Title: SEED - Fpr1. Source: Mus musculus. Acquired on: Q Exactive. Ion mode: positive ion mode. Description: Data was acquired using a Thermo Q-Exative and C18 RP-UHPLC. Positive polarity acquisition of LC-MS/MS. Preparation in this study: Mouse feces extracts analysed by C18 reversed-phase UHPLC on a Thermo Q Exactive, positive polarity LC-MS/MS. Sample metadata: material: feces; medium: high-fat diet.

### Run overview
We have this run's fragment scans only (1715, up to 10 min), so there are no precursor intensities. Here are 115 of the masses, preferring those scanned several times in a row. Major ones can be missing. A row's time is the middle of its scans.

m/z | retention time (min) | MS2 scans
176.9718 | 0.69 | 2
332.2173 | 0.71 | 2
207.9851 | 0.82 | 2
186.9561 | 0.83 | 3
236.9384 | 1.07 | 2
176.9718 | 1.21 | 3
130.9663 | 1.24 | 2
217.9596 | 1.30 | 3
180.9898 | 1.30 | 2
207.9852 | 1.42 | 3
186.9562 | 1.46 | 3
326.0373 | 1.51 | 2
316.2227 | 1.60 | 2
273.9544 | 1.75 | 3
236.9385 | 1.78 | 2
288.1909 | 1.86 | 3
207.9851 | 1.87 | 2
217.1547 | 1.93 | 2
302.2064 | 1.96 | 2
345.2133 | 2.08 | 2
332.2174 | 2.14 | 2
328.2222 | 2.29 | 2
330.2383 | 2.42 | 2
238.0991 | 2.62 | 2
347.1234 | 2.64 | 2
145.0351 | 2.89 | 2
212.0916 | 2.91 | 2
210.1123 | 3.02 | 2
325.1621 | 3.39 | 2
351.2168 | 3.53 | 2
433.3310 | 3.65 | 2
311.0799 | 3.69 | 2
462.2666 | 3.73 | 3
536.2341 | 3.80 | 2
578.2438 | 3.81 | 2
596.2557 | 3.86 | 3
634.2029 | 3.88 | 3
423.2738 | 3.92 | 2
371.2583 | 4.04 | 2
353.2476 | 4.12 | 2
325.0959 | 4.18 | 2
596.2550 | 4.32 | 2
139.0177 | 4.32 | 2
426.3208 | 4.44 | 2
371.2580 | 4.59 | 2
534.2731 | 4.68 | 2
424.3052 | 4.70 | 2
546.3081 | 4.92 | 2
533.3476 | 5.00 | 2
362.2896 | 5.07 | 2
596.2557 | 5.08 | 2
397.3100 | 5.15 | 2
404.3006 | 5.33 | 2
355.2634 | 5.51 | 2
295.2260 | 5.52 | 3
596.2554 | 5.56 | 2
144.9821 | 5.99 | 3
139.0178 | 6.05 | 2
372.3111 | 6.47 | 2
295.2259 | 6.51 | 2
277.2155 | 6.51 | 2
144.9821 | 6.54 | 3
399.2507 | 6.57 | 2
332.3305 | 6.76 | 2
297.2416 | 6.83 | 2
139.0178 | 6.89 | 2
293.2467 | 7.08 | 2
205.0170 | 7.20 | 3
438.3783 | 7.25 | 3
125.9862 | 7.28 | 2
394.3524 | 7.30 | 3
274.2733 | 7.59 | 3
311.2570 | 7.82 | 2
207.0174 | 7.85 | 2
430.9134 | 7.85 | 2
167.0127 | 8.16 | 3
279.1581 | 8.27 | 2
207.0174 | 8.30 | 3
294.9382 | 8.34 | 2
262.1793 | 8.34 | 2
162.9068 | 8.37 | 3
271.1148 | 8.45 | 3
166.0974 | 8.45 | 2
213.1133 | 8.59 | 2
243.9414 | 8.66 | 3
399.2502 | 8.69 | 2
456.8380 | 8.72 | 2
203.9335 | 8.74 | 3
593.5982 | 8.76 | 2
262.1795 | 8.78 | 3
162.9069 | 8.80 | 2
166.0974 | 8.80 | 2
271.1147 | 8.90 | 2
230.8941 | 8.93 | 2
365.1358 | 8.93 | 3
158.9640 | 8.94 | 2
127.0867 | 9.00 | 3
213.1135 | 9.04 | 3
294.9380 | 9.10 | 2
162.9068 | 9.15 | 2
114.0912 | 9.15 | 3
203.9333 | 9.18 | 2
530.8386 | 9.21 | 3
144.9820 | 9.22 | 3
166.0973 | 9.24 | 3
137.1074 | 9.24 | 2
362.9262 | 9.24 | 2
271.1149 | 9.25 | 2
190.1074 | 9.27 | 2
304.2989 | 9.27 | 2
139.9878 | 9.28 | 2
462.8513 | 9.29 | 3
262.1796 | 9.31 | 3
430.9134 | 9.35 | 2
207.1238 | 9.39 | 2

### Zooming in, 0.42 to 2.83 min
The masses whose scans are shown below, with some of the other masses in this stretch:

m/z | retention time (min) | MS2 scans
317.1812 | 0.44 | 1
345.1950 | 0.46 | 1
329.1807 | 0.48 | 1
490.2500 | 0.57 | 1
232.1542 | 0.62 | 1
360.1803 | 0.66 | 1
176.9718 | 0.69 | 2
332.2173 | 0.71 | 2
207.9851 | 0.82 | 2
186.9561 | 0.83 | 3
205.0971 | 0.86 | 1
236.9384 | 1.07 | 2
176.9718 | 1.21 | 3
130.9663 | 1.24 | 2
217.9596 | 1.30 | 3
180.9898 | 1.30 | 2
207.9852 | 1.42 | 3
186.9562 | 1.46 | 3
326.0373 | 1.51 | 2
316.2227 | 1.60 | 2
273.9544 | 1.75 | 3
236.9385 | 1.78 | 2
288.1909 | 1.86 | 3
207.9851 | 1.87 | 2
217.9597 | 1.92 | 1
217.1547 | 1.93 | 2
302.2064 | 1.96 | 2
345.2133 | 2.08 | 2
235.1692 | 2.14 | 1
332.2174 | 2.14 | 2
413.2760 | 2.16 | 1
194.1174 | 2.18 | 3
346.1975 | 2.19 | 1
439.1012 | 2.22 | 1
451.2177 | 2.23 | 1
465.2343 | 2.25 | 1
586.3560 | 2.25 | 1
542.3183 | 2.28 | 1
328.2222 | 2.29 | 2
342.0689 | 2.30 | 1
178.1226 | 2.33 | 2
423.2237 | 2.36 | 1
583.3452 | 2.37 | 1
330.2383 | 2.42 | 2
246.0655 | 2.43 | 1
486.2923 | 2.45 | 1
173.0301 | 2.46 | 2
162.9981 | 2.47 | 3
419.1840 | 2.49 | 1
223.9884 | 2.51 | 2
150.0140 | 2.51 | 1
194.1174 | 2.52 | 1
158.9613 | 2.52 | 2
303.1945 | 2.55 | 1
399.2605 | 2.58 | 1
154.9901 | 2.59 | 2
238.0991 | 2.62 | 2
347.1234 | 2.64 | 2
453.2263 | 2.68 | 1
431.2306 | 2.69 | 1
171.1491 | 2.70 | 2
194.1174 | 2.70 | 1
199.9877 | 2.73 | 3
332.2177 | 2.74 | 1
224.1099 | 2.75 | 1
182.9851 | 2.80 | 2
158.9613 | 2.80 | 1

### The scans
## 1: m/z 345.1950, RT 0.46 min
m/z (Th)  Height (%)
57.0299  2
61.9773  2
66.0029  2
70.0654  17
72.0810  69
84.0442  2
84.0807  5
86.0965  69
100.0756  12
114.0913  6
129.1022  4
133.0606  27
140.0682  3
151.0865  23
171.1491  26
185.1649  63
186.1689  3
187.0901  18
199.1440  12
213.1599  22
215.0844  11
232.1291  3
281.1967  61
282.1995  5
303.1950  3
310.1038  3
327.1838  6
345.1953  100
Candidate ion formulas, none certain: C15H29N4O3S+, score 0.87. Top candidate: [M+H]+ of C15H28N4O3S. Under C15H29N4O3S+: peaks explained: 327.1838 C15H27N4O2S+, 281.1967 C14H25N4O2+, 215.0844 C9H15N2O2S+, 213.1599 C11H21N2O2+, 199.1440 C10H19N2O2+, 187.0901 C8H15N2OS+, 185.1649 C10H21N2O+, 171.1491 C9H19N2O+, 151.0865 C8H11N2O+, 133.0606 C4H9N2O3+, 129.1022 C6H13N2O+, 114.0913 C6H12NO+, 100.0756 C5H10NO+, 86.0965 C5H12N+, 84.0807 C5H10N+, 72.0810 C4H10N+, 70.0654 C4H8N+. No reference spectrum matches.

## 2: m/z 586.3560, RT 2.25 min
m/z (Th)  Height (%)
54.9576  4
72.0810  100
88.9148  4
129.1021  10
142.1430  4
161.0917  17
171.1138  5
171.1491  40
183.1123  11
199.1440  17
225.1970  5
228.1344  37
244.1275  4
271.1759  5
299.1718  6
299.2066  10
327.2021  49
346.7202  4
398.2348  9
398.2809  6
Ion formula probably C26H48N7O8+.
Fragment ions: 72.0810: C4H10N+; 129.1021: C6H13N2O+; 161.0917: C6H13N2O3+; 171.1138: C8H15N2O2+; 171.1491: C9H19N2O+; 183.1123: C9H15N2O2+; 199.1440: C10H19N2O2+; 225.1970: C13H25N2O+; 228.1344: C10H18N3O3+; 271.1759: C12H23N4O3+; 299.1718: C13H23N4O4+; 299.2066: C12H25N7O2+•; 398.2348: C13H32N7O7+; 398.2809: C24H36N3O2+

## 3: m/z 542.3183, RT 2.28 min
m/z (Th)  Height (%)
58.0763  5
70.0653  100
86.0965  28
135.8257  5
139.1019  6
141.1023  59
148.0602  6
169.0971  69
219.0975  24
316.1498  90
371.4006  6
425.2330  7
Ion formula probably C25H44N5O8+.
Fragment ions: 70.0653: C4H8N+; 86.0965: C5H12N+; 141.1023: C7H13N2O+; 148.0602: C5H10NO4+; 169.0971: C8H13N2O2+; 219.0975: C8H15N2O5+; 316.1498: C13H22N3O6+

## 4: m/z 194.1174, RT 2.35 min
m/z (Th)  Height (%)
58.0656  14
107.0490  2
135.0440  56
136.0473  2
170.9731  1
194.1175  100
Tentatively (4-carboxyphenyl)methyl-trimethylazanium, C[N+](C)(C)Cc1ccc(C(=O)O)cc1 (C11H16NO2, [M]+).
Chance of each structure for C11H16NO2 [M]+: (4-carboxyphenyl)methyl-trimethylazanium, C[N+](C)(C)Cc1ccc(C(=O)O)cc1: 0.58; (3-carboxyphenyl)methyl-trimethylazanium, C[N+](C)(C)Cc1cccc(C(=O)O)c1: 0.06; not listed: 0.36
Fragment ions: 58.0656: C3H8N+; 135.0440: C8H7O2+ loss of C3H9N; 194.1175: C11H16NO2+ (precursor)

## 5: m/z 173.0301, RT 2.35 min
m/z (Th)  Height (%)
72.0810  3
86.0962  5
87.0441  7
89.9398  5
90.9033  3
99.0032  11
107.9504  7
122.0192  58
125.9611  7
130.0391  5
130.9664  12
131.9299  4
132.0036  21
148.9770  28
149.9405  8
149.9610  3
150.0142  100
Likely inorganic or metal-containing ion. A better scan would help confirm this.

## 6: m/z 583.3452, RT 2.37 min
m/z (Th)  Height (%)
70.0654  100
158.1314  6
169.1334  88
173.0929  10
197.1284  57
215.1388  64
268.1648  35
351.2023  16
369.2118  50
Ion formula probably C27H47N6O8+. Another ion of the same compound would help confirm this.
Fragment ions: 70.0654: C4H8N+; 169.1334: C9H17N2O+; 173.0929: C7H13N2O3+; 197.1284: C10H17N2O2+; 215.1388: C10H19N2O3+; 268.1648: C13H22N3O3+

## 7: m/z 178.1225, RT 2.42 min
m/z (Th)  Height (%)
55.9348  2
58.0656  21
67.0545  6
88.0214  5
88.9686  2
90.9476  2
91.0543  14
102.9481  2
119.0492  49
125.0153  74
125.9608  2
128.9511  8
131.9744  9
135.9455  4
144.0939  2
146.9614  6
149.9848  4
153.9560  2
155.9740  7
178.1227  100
Likely formula C11H16NO ([M]+, ion C11H16NO+).

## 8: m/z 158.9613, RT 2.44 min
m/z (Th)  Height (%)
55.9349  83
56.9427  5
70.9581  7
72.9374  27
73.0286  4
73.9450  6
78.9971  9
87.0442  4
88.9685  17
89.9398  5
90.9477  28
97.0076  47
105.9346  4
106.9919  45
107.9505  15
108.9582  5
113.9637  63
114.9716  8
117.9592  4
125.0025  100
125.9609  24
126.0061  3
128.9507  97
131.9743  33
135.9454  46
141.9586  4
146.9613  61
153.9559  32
Likely salt cluster ion.

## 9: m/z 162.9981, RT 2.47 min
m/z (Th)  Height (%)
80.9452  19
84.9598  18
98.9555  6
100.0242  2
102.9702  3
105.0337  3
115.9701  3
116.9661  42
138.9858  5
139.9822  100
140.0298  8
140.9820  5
Likely inorganic or metal-containing ion.

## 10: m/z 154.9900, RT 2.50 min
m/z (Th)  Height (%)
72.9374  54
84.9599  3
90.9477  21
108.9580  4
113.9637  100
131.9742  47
Likely inorganic or metal-containing ion.

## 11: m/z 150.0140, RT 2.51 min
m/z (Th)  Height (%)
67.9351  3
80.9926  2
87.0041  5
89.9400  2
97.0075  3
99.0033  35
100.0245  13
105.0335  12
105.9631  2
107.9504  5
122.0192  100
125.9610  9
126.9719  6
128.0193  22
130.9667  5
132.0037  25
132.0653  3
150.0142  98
Neutral losses: H2O to 132.0037, CO to 122.0192. No confident formula. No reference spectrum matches.

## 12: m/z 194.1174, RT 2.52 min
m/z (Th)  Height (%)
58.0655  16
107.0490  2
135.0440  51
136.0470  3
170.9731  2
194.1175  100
Tentatively (4-carboxyphenyl)methyl-trimethylazanium, C[N+](C)(C)Cc1ccc(C(=O)O)cc1 (C11H16NO2, [M]+).
Chance of each structure for C11H16NO2 [M]+: (4-carboxyphenyl)methyl-trimethylazanium, C[N+](C)(C)Cc1ccc(C(=O)O)cc1: 0.58; (3-carboxyphenyl)methyl-trimethylazanium, C[N+](C)(C)Cc1cccc(C(=O)O)c1: 0.06; not listed: 0.36
Fragment ions: 58.0655: C3H8N+; 107.0490: C7H7O+ loss of C4H9NO; 135.0440: C8H7O2+ loss of C3H9N; 194.1175: C11H16NO2+ (precursor)

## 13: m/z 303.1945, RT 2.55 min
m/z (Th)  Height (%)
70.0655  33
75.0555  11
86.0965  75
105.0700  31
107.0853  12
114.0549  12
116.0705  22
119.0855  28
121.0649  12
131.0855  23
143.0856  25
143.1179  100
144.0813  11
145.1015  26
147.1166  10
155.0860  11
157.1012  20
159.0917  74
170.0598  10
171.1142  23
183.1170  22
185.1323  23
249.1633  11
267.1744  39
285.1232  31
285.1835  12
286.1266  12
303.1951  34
Neutral losses: H2O to 285.1835, 2 H2O to 267.1744, 3 H2O to 249.1633. By mass alone: 157.1012 C12H13+, 155.0860 C12H11+, 147.1166 C11H15+, 145.1015 C11H13+, 143.1179 C7H15N2O+, 143.0856 C11H11+, 131.0855 C10H11+, 121.0649 C8H9O+, 119.0855 C9H11+, 107.0853 C8H11+, 105.0700 C8H9+, 86.0965 C5H12N+, 75.0555 C2H7N2O+, 70.0655 C4H8N+. Often a marker: 86.0965 (leucine or isoleucine immonium), 70.0655 (proline immonium); isomers are possible. No confident formula. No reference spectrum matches.

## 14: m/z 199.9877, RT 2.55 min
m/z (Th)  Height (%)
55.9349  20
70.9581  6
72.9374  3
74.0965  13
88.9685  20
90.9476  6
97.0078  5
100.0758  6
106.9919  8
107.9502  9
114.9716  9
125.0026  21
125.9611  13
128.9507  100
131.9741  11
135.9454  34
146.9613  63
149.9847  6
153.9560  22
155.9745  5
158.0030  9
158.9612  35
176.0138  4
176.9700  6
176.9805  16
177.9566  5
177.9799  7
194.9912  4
Likely inorganic or metal-containing ion.

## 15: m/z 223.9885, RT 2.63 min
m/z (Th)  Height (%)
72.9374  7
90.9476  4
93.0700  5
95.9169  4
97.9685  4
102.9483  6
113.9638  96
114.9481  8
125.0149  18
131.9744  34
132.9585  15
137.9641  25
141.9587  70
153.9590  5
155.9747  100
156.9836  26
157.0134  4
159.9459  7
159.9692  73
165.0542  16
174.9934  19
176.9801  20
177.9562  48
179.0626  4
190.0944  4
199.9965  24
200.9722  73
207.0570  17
Likely inorganic or metal-containing ion.

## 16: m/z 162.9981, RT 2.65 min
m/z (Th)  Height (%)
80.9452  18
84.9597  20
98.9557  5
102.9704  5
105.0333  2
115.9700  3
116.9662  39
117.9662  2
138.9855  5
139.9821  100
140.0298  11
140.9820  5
Likely inorganic or metal-containing ion.

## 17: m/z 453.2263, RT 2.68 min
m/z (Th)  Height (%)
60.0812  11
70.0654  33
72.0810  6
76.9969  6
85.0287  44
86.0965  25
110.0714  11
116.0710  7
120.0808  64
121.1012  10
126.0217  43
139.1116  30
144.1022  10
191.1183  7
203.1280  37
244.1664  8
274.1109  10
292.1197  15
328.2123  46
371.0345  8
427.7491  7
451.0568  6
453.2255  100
Likely formula C19H36N2O8S ([M+H]+, ion C19H37N2O8S+).
Chance of each structure for C19H36N2O8S [M+H]+: C[N+](C)(C)CC(CC(=O)[O-])OC(=O)CCCCCCCCC(=O)NCCS(=O)(=O)O (in silico): 0.22; not listed: 0.78
Fragment ions: 60.0812: C3H10N+; 70.0654: C4H8N+; 72.0810: C4H10N+; 85.0287: C4H5O2+; 86.0965: C5H12N+; 116.0710: C5H10NO2+; 120.0808: C8H10N+; 121.1012: C9H13+; 126.0217: C2H8NO3S+; 139.1116: C9H15O+; 144.1022: C7H14NO2+; 191.1183: C11H15N2O+; 203.1280: C10H19O4+; 274.1109: C12H20NO4S+; 328.2123: C17H30NO5+; 453.2255: C19H37N2O8S+ (precursor)

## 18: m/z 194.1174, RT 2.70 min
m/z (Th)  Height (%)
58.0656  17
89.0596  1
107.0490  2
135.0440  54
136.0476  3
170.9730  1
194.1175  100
Tentatively (4-carboxyphenyl)methyl-trimethylazanium, C[N+](C)(C)Cc1ccc(C(=O)O)cc1 (C11H16NO2, [M]+).
Chance of each structure for C11H16NO2 [M]+: (4-carboxyphenyl)methyl-trimethylazanium, C[N+](C)(C)Cc1ccc(C(=O)O)cc1: 0.58; (3-carboxyphenyl)methyl-trimethylazanium, C[N+](C)(C)Cc1cccc(C(=O)O)c1: 0.06; not listed: 0.36
Fragment ions: 58.0656: C3H8N+; 107.0490: C7H7O+ loss of C4H9NO; 135.0440: C8H7O2+ loss of C3H9N; 194.1175: C11H16NO2+ (precursor)

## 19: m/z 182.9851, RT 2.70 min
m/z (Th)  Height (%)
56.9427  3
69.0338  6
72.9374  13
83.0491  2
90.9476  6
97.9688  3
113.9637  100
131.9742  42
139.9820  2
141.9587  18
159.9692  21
Likely inorganic or metal-containing ion.

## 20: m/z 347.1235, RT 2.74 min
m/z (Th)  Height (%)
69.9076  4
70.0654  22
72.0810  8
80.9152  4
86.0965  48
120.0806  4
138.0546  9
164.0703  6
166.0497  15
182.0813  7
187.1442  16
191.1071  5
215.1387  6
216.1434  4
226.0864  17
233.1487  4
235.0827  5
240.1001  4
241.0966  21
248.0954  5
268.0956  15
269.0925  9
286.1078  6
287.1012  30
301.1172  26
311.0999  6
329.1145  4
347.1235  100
Ion formula probably C17H19N2O6+.
Fragment ions: 70.0654: C4H8N+; 72.0810: C4H10N+; 86.0965: C5H12N+; 120.0806: C8H10N+; 138.0546: C7H8NO2+; 164.0703: C9H10NO2+; 166.0497: C8H8NO3+; 182.0813: C9H12NO3+; 191.1071: C12H15O2+; 226.0864: C14H12NO2+; 241.0966: C14H13N2O2+; 248.0954: C16H12N2O+•; 269.0925: C15H13N2O3+ loss of C2H6O3; 286.1078: C16H16NO4+ loss of CH3NO2; 301.1172: C16H17N2O4+ loss of CH2O2; 347.1235: C17H19N2O6+ (precursor)

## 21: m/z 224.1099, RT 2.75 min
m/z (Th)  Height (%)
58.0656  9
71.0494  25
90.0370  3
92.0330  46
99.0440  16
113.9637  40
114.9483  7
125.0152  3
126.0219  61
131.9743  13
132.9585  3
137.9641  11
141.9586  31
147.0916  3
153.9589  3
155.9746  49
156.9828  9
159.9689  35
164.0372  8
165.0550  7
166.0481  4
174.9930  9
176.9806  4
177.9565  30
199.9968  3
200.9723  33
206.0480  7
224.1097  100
By mass alone: 147.0916 C9H11N2+, 71.0494 C4H7O+, 58.0656 C3H8N+. No confident formula. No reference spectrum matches.

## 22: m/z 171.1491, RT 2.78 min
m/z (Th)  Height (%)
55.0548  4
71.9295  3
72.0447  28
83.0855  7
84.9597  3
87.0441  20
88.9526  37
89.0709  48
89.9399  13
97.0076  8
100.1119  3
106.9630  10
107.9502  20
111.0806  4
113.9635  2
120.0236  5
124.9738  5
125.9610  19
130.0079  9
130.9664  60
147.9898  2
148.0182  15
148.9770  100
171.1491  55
Ion formula probably C9H19N2O+. Some main peaks are unassigned, so the spectrum may be mixed.

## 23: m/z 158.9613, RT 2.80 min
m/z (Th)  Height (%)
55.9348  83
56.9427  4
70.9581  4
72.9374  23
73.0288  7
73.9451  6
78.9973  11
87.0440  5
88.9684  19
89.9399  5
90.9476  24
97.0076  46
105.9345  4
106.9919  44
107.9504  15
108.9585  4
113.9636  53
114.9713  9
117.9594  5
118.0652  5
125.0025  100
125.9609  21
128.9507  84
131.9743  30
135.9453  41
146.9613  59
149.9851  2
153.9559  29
Likely salt cluster ion.

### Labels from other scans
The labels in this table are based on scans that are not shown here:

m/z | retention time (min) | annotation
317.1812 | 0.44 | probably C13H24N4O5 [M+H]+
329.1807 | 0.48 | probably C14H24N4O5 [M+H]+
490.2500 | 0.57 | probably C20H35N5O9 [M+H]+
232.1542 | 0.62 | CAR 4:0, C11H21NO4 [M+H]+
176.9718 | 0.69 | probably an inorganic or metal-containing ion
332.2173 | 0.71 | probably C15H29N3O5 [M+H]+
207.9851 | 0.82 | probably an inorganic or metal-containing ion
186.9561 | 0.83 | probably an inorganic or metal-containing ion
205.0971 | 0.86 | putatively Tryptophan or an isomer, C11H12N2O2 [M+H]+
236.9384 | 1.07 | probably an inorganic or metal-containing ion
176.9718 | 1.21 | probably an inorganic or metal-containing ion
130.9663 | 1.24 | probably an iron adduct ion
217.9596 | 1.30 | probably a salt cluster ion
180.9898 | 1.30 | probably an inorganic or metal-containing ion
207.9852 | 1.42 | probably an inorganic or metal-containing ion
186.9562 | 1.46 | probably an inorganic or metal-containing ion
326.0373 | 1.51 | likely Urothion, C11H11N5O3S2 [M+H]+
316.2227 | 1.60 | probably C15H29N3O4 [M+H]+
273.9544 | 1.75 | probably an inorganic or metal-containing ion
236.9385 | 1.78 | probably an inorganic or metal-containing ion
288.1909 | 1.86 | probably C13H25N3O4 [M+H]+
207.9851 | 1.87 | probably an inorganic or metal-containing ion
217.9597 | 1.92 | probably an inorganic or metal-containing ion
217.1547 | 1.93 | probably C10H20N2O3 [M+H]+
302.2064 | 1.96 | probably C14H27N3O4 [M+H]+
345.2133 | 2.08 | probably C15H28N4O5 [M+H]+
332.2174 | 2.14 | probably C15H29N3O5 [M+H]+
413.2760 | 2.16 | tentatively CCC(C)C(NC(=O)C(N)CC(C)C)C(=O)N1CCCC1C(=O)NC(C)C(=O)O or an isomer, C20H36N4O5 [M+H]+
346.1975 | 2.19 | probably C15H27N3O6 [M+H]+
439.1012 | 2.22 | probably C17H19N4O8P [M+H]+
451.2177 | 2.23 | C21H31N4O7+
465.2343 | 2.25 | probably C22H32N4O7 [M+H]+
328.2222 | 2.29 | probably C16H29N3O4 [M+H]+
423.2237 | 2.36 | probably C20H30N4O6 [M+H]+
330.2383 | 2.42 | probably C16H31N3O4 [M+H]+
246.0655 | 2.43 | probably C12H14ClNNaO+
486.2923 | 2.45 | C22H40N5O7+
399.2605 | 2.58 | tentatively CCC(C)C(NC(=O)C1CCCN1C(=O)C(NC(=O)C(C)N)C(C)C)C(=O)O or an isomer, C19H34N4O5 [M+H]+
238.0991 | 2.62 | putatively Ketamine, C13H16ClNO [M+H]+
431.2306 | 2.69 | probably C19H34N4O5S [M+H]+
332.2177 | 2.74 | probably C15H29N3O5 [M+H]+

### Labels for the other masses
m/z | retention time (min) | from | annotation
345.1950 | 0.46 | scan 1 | unknown
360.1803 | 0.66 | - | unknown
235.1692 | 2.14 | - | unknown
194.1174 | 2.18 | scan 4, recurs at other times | tentatively (4-carboxyphenyl)methyl-trimethylazanium, C11H16NO2 [M]+, usually a lab contaminant (perhaps background, or a peak's tail)
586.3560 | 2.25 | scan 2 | tentatively C26H48N7O8+
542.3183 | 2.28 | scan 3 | tentatively C25H44N5O8+
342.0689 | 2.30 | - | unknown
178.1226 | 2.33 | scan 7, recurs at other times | probably C11H16NO [M]+ (perhaps background, or a peak's tail)
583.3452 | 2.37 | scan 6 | tentatively C27H47N6O8+
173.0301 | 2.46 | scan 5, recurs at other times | probably an inorganic or metal-containing ion (perhaps background, or a peak's tail)
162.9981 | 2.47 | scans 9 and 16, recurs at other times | probably an inorganic or metal-containing ion (perhaps background, or a peak's tail)
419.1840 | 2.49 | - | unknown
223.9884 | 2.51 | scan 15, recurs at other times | probably an inorganic or metal-containing ion (perhaps background, or a peak's tail)
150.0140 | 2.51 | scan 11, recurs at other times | unknown (perhaps background, or a peak's tail)
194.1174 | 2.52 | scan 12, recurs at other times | tentatively (4-carboxyphenyl)methyl-trimethylazanium, C11H16NO2 [M]+, usually a lab contaminant (perhaps background, or a peak's tail)
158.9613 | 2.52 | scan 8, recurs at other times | probably a salt cluster ion (perhaps background, or a peak's tail)
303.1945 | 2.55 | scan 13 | unknown
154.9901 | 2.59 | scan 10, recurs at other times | probably an inorganic or metal-containing ion (perhaps background, or a peak's tail)
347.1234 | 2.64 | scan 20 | tentatively C17H19N2O6+
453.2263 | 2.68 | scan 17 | probably C19H36N2O8S [M+H]+
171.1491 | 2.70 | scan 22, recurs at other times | tentatively C9H19N2O+ (the spectrum may be mixed) (perhaps background, or a peak's tail)
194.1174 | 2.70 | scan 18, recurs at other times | tentatively (4-carboxyphenyl)methyl-trimethylazanium, C11H16NO2 [M]+, usually a lab contaminant (perhaps background, or a peak's tail)
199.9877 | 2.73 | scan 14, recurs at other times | probably an inorganic or metal-containing ion (perhaps background, or a peak's tail)
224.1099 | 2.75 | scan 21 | unknown
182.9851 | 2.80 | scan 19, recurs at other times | probably an inorganic or metal-containing ion (perhaps background, or a peak's tail)
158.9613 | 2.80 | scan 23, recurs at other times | probably a salt cluster ion (perhaps background, or a peak's tail)